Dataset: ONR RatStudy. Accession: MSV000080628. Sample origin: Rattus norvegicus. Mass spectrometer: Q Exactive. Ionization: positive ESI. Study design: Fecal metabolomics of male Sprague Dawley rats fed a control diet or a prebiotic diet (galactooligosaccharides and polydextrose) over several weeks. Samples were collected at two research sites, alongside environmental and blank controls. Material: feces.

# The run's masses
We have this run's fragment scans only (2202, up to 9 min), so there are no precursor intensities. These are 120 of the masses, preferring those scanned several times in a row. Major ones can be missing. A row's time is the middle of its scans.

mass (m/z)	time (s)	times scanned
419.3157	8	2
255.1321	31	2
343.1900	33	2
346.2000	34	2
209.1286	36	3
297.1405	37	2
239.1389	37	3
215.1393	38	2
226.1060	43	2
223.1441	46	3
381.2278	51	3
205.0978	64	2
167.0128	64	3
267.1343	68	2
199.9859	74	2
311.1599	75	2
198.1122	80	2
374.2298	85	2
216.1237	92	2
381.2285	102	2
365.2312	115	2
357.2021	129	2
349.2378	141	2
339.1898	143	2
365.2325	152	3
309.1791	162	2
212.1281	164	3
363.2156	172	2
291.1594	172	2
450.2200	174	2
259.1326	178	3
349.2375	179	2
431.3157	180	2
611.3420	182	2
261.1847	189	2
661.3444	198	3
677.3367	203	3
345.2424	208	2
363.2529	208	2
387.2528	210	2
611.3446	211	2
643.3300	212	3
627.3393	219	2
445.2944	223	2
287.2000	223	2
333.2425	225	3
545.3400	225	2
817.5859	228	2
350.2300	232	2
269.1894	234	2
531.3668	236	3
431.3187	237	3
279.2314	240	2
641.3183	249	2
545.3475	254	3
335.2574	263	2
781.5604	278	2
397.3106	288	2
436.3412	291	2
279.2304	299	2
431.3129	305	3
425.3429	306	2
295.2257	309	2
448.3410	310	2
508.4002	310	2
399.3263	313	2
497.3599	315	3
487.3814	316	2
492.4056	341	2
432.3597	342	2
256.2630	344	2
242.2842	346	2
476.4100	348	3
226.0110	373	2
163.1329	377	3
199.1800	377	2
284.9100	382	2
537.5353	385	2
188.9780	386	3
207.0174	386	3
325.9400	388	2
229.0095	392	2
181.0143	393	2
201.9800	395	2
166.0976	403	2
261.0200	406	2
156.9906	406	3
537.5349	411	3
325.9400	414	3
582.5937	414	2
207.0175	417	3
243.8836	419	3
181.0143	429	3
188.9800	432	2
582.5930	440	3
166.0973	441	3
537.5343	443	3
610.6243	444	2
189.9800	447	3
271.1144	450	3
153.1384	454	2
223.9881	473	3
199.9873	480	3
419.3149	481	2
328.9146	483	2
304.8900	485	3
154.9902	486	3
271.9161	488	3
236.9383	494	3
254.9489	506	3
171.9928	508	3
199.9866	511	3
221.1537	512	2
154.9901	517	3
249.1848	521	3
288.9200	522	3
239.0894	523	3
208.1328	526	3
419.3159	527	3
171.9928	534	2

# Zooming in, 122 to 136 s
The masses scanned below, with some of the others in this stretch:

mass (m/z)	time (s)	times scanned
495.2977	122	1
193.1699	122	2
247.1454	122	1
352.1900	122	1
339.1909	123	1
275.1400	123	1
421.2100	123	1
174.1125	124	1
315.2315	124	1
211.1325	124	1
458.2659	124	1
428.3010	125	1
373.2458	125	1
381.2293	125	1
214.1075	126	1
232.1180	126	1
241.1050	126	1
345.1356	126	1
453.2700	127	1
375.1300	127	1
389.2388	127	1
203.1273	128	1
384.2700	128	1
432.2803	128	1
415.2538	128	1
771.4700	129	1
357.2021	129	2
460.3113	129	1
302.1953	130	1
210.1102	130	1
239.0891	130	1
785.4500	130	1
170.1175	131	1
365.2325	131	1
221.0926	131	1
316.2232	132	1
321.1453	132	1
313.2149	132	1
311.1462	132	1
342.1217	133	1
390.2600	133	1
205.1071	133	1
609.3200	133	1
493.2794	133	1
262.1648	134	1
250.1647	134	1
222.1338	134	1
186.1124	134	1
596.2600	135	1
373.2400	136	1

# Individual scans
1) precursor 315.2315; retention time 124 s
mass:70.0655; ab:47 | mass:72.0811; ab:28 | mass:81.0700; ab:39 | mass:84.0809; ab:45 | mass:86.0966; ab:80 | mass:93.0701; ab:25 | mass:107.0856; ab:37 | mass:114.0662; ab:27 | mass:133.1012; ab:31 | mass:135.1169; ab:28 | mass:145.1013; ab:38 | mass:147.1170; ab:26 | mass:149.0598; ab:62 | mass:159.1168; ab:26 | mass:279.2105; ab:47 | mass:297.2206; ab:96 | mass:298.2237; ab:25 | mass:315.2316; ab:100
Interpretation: Losses from the precursor: H2O to 297.2206, 2 H2O to 279.2105. Low-mass fragments fit 159.1168 C12H15+, 147.1170 C11H15+, 145.1013 C11H13+, 135.1169 C10H15+, 133.1012 C10H13+, 107.0856 C8H11+, 93.0701 C7H9+, 86.0966 C5H12N+, 84.0809 C5H10N+, 81.0700 C6H9+, 72.0811 C4H10N+, 70.0655 C4H8N+. Commonly read as 86.0966 (leucine or isoleucine immonium), 84.0809 (lysine or pipecolate immonium), 70.0655 (proline immonium), though other structures fit.

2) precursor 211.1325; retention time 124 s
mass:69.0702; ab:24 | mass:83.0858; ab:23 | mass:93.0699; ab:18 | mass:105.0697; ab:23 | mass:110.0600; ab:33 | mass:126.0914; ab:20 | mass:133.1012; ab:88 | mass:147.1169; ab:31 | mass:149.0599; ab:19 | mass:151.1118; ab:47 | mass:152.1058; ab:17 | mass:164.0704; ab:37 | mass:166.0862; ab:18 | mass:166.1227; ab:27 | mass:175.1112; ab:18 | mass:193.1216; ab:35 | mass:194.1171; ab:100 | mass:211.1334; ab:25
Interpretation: Losses from the precursor: H2O to 193.1216, 2 H2O to 175.1112, C2H4O2 to 151.1118, CH2O2 + H2O to 147.1169. Low-mass fragments fit 151.1118 C10H15O+, 147.1169 C11H15+, 133.1012 C10H13+, 105.0697 C8H9+, 93.0699 C7H9+, 83.0858 C6H11+, 69.0702 C5H9+.

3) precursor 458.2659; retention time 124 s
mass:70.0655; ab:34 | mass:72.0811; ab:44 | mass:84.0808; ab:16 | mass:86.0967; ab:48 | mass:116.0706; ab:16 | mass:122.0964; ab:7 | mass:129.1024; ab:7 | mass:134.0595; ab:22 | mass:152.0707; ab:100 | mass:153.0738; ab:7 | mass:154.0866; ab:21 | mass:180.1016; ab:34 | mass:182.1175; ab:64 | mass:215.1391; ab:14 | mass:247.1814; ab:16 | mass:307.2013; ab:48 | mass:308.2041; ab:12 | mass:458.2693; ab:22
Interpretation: Ion formula probably C25H36N3O5+. (p = 0.56).
Fragment ions:
- 458.2693: C25H36N3O5+ precursor
- 307.2013: C17H27N2O3+
- 247.1814: C15H23N2O+
- 215.1391: C10H19N2O3+
- 182.1175: C10H16NO2+
- 180.1016: C10H14NO2+
- 154.0866: C8H12NO2+
- 152.0707: C8H10NO2+
- 134.0595: C8H8NO+
- 129.1024: C6H13N2O+
- 122.0964: C8H12N+
- 116.0706: C5H10NO2+
- 86.0967: C5H12N+
- 84.0808: C5H10N+
- 72.0811: C4H10N+
- 70.0655: C4H8N+

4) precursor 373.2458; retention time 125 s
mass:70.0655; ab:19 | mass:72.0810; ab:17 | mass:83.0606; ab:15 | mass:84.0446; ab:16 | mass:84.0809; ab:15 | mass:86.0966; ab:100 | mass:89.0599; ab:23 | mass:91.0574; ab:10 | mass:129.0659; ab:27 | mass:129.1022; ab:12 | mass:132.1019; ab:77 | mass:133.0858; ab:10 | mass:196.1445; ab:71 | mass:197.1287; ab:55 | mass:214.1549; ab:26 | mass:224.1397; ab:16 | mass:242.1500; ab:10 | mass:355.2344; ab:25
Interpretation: C17H33N4O5+; most likely C17H32N4O5 as [M+H]+. No structure assigned. (p = 0.96).
Possible structures for C17H32N4O5 [M+H]+ (probability):
- Gln-Ile-Leu, CCC(C)C(NC(=O)C(N)CCC(N)=O)C(=O)NC(CC(C)C)C(=O)O, p=0.08
- Gln-Leu-Ile, CCC(C)C(NC(=O)C(CC(C)C)NC(=O)C(N)CCC(N)=O)C(=O)O, p=0.05
- Gln-Leu-Leu, CC(C)CC(NC(=O)C(CC(C)C)NC(=O)C(N)CCC(N)=O)C(=O)O, p=0.05
- other, p=0.82
Fragment ions:
- 355.2344: C17H31N4O4+ (H2O lost)
- 242.1500: C11H20N3O3+
- 224.1397: C11H18N3O2+
- 214.1549: C10H20N3O2+
- 197.1287: C10H17N2O2+
- 196.1445: C10H18N3O+
- 132.1019: C6H14NO2+
- 129.1022: C6H13N2O+
- 129.0659: C5H9N2O2+
- 86.0966: C5H12N+
- 84.0809: C5H10N+
- 84.0446: C4H6NO+
- 83.0606: C4H7N2+
- 72.0810: C4H10N+
- 70.0655: C4H8N+

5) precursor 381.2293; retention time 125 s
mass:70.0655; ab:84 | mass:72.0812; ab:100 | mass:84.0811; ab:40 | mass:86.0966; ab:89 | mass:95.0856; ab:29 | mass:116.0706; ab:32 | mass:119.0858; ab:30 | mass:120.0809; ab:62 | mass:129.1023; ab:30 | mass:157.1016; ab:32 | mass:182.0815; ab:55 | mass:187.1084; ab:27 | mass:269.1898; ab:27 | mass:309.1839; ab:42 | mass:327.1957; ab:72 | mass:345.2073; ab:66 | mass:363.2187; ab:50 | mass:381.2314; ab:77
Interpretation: Losses from the precursor: H2O to 363.2187, 2 H2O to 345.2073. Low-mass fragments fit 157.1016 C12H13+, 129.1023 C6H13N2O+, 120.0809 C8H10N+, 119.0858 C9H11+, 116.0706 C5H10NO2+, 95.0856 C7H11+, 86.0966 C5H12N+, 84.0811 C5H10N+, 72.0812 C4H10N+, 70.0655 C4H8N+. Commonly read as 120.0809 (phenylalanine immonium), 86.0966 (leucine or isoleucine immonium), 84.0811 (lysine or pipecolate immonium), though other structures fit. Tentative formulas, best first: C20H34N2O3P+ 0.16; C21H34ClN2O2+ 0.14.

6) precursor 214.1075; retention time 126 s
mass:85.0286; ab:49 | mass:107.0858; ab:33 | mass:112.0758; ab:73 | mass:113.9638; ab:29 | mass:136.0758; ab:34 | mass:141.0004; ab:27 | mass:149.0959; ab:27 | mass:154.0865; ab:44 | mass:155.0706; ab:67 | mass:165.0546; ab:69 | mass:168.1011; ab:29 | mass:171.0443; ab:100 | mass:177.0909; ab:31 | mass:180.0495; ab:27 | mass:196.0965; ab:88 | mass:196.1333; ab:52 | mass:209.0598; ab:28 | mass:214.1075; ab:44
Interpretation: Ion formula C10H16NO4+; adduct and structure open. (p = 0.91).
Fragment ions:
- 214.1075: C10H16NO4+ precursor
- 196.0965: C10H14NO3+ (H2O lost)
- 168.1011: C9H14NO2+ (CH2O2 lost)
- 165.0546: C9H9O3+
- 155.0706: C8H11O3+ (C2H5NO lost)
- 154.0865: C8H12NO2+ (C2H4O2 lost)
- 136.0758: C8H10NO+ (C2H6O3 lost)
- 112.0758: C6H10NO+
- 107.0858: C8H11+
- 85.0286: C4H5O2+

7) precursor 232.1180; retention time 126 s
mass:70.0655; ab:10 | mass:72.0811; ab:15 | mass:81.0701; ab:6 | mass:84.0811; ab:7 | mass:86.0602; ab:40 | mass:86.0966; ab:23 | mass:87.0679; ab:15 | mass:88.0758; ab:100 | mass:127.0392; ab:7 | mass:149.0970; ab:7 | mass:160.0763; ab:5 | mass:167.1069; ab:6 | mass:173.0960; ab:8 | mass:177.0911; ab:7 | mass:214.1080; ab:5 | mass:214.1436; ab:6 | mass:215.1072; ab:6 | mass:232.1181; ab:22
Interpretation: Ion formula probably C10H18NO5+. (p = 0.80).
Fragment ions:
- 232.1181: C10H18NO5+ precursor
- 214.1080: C10H16NO4+ (H2O lost)
- 160.0763: C10H10NO+
- 127.0392: C6H7O3+
- 88.0758: C4H10NO+
- 86.0966: C5H12N+
- 86.0602: C4H8NO+
- 84.0811: C5H10N+
- 81.0701: C6H9+
- 72.0811: C4H10N+
- 70.0655: C4H8N+

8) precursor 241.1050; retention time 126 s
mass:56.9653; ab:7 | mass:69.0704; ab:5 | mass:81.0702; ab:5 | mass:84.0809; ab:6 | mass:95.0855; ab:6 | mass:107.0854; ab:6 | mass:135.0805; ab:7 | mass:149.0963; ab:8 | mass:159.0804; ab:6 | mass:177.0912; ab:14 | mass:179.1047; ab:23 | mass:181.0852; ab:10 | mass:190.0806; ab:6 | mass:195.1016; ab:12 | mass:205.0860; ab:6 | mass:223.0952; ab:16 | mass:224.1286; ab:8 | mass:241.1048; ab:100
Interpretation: Losses from the precursor: H2O to 223.0952. Low-mass fragments fit 107.0854 C8H11+, 95.0855 C7H11+, 84.0809 C5H10N+, 81.0702 C6H9+, 69.0704 C5H9+. Commonly read as 84.0809 (lysine or pipecolate immonium), though other structures fit.

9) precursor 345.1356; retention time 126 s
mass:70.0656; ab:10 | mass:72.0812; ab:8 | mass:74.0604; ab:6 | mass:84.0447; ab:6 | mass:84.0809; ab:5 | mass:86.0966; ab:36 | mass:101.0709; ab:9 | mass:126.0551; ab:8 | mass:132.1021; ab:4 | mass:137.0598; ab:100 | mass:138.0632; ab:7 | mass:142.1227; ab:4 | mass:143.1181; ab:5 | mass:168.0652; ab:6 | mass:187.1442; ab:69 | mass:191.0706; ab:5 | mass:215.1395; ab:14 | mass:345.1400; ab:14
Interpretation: Low-mass fragments fit 143.1181 C7H15N2O+, 126.0551 C6H8NO2+, 101.0709 C4H9N2O+, 86.0966 C5H12N+, 84.0447 C4H6NO+, 74.0604 C3H8NO+, 72.0812 C4H10N+, 70.0656 C4H8N+. Commonly read as 86.0966 (leucine or isoleucine immonium), though other structures fit.

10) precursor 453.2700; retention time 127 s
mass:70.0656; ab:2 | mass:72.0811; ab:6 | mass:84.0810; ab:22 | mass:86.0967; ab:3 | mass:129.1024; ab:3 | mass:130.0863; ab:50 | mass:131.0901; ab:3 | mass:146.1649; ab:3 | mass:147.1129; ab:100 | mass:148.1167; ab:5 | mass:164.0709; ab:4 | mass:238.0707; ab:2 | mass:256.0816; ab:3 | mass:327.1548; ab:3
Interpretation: Low-mass fragments fit 147.1129 C6H15N2O2+, 130.0863 C6H12NO2+, 84.0810 C5H10N+, 72.0811 C4H10N+. Commonly read as 84.0810 (lysine or pipecolate immonium), though other structures fit. Tentative formulas, best first: C22H37N4O6+ 0.16.

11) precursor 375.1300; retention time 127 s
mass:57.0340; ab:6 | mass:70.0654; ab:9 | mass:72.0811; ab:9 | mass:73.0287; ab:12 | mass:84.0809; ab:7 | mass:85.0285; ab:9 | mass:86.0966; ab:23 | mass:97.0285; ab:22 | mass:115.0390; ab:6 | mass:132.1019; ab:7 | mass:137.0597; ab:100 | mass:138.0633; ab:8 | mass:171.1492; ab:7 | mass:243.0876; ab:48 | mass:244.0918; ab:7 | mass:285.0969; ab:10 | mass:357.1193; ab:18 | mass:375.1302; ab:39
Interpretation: Tentatively Vitamin B2 aldehyde, Cc1cc2nc3c(=O)[nH]c(=O)nc-3n(CC(O)C(O)C(O)C=O)c2cc1C or a related isomer (C17H18N4O6, [M+H]+). (p = 0.51). Class: Pteridines and derivatives.
Possible structures for C17H18N4O6 [M+H]+ (probability):
- Vitamin B2 aldehyde, Cc1cc2nc3c(=O)[nH]c(=O)nc-3n(CC(O)C(O)C(O)C=O)c2cc1C, p=0.41
- Cc1cc2nc3c(=O)[nH]c(=O)nc-3n(CC3OC(O)C(O)C3O)c2cc1C, p=0.14
- Cc1cc2nc3c(=O)[nH]c(=O)nc-3n(C3OCC(O)C(O)C3O)c2cc1C, p=0.04
- other, p=0.41
Fragment ions:
- 375.1302: C17H19N4O6+ precursor
- 357.1193: C17H17N4O5+ (H2O lost)
- 285.0969: C14H13N4O3+ (C3H6O3 lost)
- 243.0876: C12H11N4O2+
- 137.0597: C8H9O2+
- 115.0390: C5H7O3+
- 97.0285: C5H5O2+
- 86.0966: C5H12N+
- 85.0285: C4H5O2+
- 84.0809: C5H10N+
- 73.0287: C3H5O2+
- 72.0811: C4H10N+
- 70.0654: C4H8N+
- 57.0340: C3H5O+

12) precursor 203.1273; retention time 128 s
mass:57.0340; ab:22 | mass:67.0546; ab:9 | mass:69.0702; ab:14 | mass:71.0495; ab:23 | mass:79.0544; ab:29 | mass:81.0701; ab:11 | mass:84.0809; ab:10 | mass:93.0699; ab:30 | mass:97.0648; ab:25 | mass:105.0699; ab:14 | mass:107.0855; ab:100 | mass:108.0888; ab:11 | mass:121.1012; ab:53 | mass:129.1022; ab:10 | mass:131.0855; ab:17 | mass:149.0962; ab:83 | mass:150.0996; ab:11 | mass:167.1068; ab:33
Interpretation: C10H19O4+; most likely C10H18O4 as [M+H]+. No structure assigned. (p = 0.96).
Fragment ions:
- 167.1068: C10H15O2+ (2 H2O lost)
- 149.0962: C10H13O+ (3 H2O lost)
- 131.0855: C10H11+
- 121.1012: C9H13+
- 107.0855: C8H11+
- 105.0699: C8H9+
- 97.0648: C6H9O+
- 93.0699: C7H9+
- 81.0701: C6H9+
- 79.0544: C6H7+
- 71.0495: C4H7O+
- 69.0702: C5H9+
- 67.0546: C5H7+
- 57.0340: C3H5O+

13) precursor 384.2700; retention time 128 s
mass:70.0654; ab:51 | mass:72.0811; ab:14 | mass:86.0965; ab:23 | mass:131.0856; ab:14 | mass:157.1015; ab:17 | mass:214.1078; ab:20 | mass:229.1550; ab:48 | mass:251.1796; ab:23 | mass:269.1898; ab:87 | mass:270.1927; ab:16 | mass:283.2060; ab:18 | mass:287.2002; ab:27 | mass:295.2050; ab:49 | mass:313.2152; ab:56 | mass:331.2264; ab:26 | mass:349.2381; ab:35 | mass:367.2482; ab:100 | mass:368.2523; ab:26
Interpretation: Low-mass fragments fit 157.1015 C12H13+, 131.0856 C10H11+, 86.0965 C5H12N+, 72.0811 C4H10N+, 70.0654 C4H8N+. Commonly read as 86.0965 (leucine or isoleucine immonium), 70.0654 (proline immonium), though other structures fit.

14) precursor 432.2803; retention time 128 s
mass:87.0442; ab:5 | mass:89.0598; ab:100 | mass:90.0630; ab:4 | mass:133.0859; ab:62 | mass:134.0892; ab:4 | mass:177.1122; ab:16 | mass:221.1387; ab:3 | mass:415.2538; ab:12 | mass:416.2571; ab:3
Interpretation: [M+NH4]+ of C18H38O10, probably Nonaethylene glycol, OCCOCCOCCOCCOCCOCCOCCOCCOCCO. (p = 0.88). Class: Organooxygen compounds.
Possible structures for C18H38O10 [M+NH4]+ (probability):
- Nonaethylene glycol, OCCOCCOCCOCCOCCOCCOCCOCCOCCO, p=0.88
- other, p=0.12
Fragment ions:
- 415.2538: C18H39O10+ (NH3 lost)
- 177.1122: C8H17O4+ from *CCOCCOCCOCCO
- 133.0859: C6H13O3+ from *CCOCCOCCO
- 89.0598: C4H9O2+ from *CCOCCO
- 87.0442: C4H7O2+

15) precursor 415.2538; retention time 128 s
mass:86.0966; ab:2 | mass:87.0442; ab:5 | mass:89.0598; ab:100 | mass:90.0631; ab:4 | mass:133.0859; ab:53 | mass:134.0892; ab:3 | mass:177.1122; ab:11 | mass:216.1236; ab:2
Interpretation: Appears at about the same time as scan 14, and together they fit one molecule, C18H38O10, as [M+NH4]+ there and [M+H]+ here. Tentative: Nonaethylene glycol (C18H38O10, [M+H]+), OCCOCCOCCOCCOCCOCCOCCOCCOCCO, or a close isomer. Class: Organic oxygen compounds > Organooxygen compounds.
Fragment ions:
- 177.1122: C8H17O4+
- 133.0859: C6H13O3+
- 89.0598: C4H9O2+
- 87.0442: C4H7O2+

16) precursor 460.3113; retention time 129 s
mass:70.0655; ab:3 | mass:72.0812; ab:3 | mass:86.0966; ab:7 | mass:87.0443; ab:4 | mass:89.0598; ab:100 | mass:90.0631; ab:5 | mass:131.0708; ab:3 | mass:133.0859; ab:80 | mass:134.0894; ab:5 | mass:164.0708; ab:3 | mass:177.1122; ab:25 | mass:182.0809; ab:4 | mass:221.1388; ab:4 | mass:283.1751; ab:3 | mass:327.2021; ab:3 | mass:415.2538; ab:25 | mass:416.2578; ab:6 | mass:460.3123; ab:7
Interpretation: Tentatively PEG-10EO, CCOCCOCCOCCOCCOCCOCCOCCOCCOCCO (C20H42O10, [M+NH4]+). (p = 0.54).
Possible structures for C20H42O10 [M+NH4]+ (probability):
- PEG-10EO, CCOCCOCCOCCOCCOCCOCCOCCOCCOCCO, p=0.54
- other, p=0.46
Fragment ions:
- 460.3123: C20H46NO10+ precursor
- 415.2538: C18H39O10+ (C2H7N lost)
- 221.1388: C10H21O5+
- 182.0809: C9H12NO3+
- 177.1122: C8H17O4+
- 133.0859: C6H13O3+
- 89.0598: C4H9O2+
- 87.0443: C4H7O2+

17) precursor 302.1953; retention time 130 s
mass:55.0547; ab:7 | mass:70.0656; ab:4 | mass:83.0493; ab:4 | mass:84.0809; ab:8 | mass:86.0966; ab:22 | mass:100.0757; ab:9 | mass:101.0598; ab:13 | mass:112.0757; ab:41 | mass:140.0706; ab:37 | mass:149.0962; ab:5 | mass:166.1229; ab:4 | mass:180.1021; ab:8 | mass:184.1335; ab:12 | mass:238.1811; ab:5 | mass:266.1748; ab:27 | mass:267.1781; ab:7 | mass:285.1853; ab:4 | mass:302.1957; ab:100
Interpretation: C15H28NO5+; most likely C15H27NO5 as [M+H]+. No structure assigned. This scan alone may not settle the call. (p = 0.80).
Fragment ions:
- 302.1957: C15H28NO5+ precursor
- 266.1748: C15H24NO3+ (2 H2O lost)
- 238.1811: C14H24NO2+ (CH2O2 + H2O lost)
- 184.1335: C10H18NO2+
- 166.1229: C10H16NO+
- 149.0962: C10H13O+
- 140.0706: C7H10NO2+
- 112.0757: C6H10NO+
- 101.0598: C5H9O2+
- 100.0757: C5H10NO+
- 86.0966: C5H12N+
- 84.0809: C5H10N+
- 83.0493: C5H7O+
- 70.0656: C4H8N+
- 55.0547: C4H7+

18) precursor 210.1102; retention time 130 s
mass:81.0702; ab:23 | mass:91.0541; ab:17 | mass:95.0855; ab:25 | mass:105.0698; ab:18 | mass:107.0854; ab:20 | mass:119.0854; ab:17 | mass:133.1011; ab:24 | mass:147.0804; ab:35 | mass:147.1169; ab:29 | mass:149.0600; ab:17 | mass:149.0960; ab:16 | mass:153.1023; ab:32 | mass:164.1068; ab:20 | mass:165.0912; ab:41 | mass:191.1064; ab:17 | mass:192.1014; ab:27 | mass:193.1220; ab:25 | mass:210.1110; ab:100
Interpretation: Ion formula probably C9H17NNaO3+. This ion alone may not settle the call.

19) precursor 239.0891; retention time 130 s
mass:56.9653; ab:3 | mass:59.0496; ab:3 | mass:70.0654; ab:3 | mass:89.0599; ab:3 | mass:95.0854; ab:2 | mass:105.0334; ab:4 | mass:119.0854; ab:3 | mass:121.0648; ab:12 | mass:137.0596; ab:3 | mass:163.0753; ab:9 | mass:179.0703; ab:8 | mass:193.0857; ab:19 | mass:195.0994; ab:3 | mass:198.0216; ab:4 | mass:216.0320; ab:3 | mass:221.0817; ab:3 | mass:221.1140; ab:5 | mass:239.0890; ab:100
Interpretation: Losses from the precursor: CO2 to 195.0994. Low-mass fragments fit 95.0854 C7H11+, 89.0599 C4H9O2+, 70.0654 C4H8N+, 59.0496 C3H7O+. Commonly read as 89.0599 (polyethylene glycol unit), though other structures fit. Tentative formulas, best first: C6H16N4O4P+ 0.16.

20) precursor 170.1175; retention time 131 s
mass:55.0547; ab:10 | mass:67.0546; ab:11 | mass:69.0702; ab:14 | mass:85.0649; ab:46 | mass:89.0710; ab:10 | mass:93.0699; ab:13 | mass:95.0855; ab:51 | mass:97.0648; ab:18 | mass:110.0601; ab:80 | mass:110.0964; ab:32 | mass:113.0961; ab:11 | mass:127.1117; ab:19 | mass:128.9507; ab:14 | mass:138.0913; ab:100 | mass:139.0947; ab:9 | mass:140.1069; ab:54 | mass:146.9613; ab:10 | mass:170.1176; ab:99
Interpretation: C9H16NO2+; most likely C9H15NO2 as [M+H]+. No structure assigned. (p = 0.83).
Fragment ions:
- 170.1176: C9H16NO2+ precursor
- 140.1069: C8H14NO+ (CH2O lost)
- 138.0913: C8H12NO+ (CH4O lost)
- 127.1117: C8H15O+ (HNCO lost)
- 113.0961: C7H13O+ (C2H3NO lost)
- 110.0964: C7H12N+ (C2H4O2 lost)
- 110.0601: C6H8NO+ (C3H8O lost)
- 97.0648: C6H9O+ (C3H7NO lost)
- 95.0855: C7H11+ (C2H5NO2 lost)
- 93.0699: C7H9+ (C2H7NO2 lost)
- 85.0649: C5H9O+ (C4H7NO lost)
- 69.0702: C5H9+
- 67.0546: C5H7+
- 55.0547: C4H7+

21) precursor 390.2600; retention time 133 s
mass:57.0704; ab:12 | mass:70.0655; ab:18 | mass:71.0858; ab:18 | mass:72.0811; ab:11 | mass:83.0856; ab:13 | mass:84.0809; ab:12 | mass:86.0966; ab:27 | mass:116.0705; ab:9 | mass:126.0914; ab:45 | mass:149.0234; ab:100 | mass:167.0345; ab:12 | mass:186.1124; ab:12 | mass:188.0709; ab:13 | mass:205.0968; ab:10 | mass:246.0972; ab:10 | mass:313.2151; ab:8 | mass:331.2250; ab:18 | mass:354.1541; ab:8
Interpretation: Low-mass fragments fit 126.0914 C7H12NO+, 116.0705 C5H10NO2+, 86.0966 C5H12N+, 84.0809 C5H10N+, 83.0856 C6H11+, 72.0811 C4H10N+, 71.0858 C5H11+, 70.0655 C4H8N+, 57.0704 C4H9+. Commonly read as 86.0966 (leucine or isoleucine immonium), 70.0655 (proline immonium), though other structures fit.

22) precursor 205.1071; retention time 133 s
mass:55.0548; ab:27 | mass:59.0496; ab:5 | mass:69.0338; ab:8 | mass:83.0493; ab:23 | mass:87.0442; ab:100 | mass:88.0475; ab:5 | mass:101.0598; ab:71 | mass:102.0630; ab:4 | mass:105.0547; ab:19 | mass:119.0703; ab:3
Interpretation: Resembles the [M+H]+ spectrum of 3-hydroxybutyroyl 5-aminovaleric acid (CC(O)CC(=O)NCCCCC(=O)O, m/z 204.1230); the precursor differs by +O -HN. Formula C9H16O5, [M+H]+. Treat the relationship as a lead only.
Fragment ions:
- 119.0703: C5H11O3+ (C4H6O2 lost)
- 105.0547: C4H9O3+
- 101.0598: C5H9O2+
- 87.0442: C4H7O2+
- 83.0493: C5H7O+
- 69.0338: C4H5O+
- 55.0548: C4H7+

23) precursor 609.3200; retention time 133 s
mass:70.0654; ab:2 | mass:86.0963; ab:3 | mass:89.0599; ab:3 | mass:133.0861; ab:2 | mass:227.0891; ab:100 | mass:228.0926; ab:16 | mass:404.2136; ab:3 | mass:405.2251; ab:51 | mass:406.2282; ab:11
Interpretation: Tentative formulas, best first: C31H49N2O8S+ 0.08.

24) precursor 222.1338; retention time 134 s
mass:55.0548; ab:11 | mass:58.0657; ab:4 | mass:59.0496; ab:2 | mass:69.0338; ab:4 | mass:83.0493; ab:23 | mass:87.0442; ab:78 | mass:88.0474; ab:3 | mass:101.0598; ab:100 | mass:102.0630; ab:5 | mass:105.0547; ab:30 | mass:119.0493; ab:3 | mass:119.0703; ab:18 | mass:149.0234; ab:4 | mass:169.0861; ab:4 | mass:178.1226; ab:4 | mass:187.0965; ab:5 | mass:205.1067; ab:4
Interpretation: Comes out with scan 22, and together they fit one molecule, C9H16O5, as [M+H]+ there and [M+NH4]+ here. So this ion is probably C9H20NO5+.
Possible structures for C9H16O5 [M+NH4]+ (probability):
- 3-(3-hydroxybutanoyloxy)pentanoic acid, CCC(CC(=O)O)OC(=O)CC(C)O, p=0.10
- 3-(3-hydroxypentanoyloxy)butanoic acid, CCC(O)CC(=O)OC(C)CC(=O)O, p=0.04
- other, p=0.86
Fragment ions:
- 187.0965: C9H15O4+ (H2O + NH3 lost)
- 119.0703: C5H11O3+
- 105.0547: C4H9O3+
- 101.0598: C5H9O2+
- 87.0442: C4H7O2+
- 83.0493: C5H7O+
- 69.0338: C4H5O+
- 55.0548: C4H7+

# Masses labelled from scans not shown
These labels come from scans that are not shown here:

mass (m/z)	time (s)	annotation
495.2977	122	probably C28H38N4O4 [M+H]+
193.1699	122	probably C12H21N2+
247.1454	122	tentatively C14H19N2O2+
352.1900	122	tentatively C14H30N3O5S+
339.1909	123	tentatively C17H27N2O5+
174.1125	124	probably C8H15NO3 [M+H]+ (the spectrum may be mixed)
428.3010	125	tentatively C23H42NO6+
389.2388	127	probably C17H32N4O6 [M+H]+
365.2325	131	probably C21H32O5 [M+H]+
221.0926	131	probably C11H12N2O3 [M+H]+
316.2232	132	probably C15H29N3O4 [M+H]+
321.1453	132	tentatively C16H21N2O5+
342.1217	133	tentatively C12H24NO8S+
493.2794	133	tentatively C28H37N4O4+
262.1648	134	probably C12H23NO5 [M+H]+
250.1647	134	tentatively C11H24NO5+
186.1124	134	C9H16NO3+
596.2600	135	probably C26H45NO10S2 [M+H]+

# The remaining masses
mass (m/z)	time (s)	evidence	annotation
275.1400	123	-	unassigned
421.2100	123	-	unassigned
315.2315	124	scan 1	unassigned
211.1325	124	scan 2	unassigned
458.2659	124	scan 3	tentatively C25H36N3O5+
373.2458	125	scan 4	probably C17H32N4O5 [M+H]+
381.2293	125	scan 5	unassigned
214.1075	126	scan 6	C10H16NO4+
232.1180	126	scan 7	tentatively C10H18NO5+
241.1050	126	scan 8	unassigned
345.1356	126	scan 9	unassigned
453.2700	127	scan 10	unassigned
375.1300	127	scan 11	tentatively Vitamin B2 aldehyde or an isomer, C17H18N4O6 [M+H]+
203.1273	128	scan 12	probably C10H18O4 [M+H]+
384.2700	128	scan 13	unassigned
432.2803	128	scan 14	likely Nonaethylene glycol, C18H38O10 [M+NH4]+, usually a lab contaminant
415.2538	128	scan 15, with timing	probably [M+H]+ of the molecule that gives 432.2803 (likely Nonaethylene glycol), usually a lab contaminant
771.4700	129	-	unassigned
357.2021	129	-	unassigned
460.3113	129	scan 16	tentatively PEG-10EO, C20H42O10 [M+NH4]+, usually a lab contaminant
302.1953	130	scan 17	probably C15H27NO5 [M+H]+
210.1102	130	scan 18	tentatively C9H17NNaO3+
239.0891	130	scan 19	unassigned
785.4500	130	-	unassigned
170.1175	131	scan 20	probably C9H15NO2 [M+H]+
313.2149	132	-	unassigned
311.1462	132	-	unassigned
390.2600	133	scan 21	unassigned
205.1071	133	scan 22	probably C9H16O5 [M+H]+
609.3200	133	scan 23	unassigned
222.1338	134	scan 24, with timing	probably [M+NH4]+ of the molecule that gives 205.1071 (C9H16O5)
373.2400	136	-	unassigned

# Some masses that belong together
- At 128 s, 2 masses probably come from one molecule, likely Nonaethylene glycol (C18H38O10), usually a lab contaminant: 432.2803 [M+NH4]+ and 415.2538 [M+H]+.
- At 133 s, 2 masses probably come from one molecule, C9H16O5: 205.1071 [M+H]+ and 222.1338 [M+NH4]+.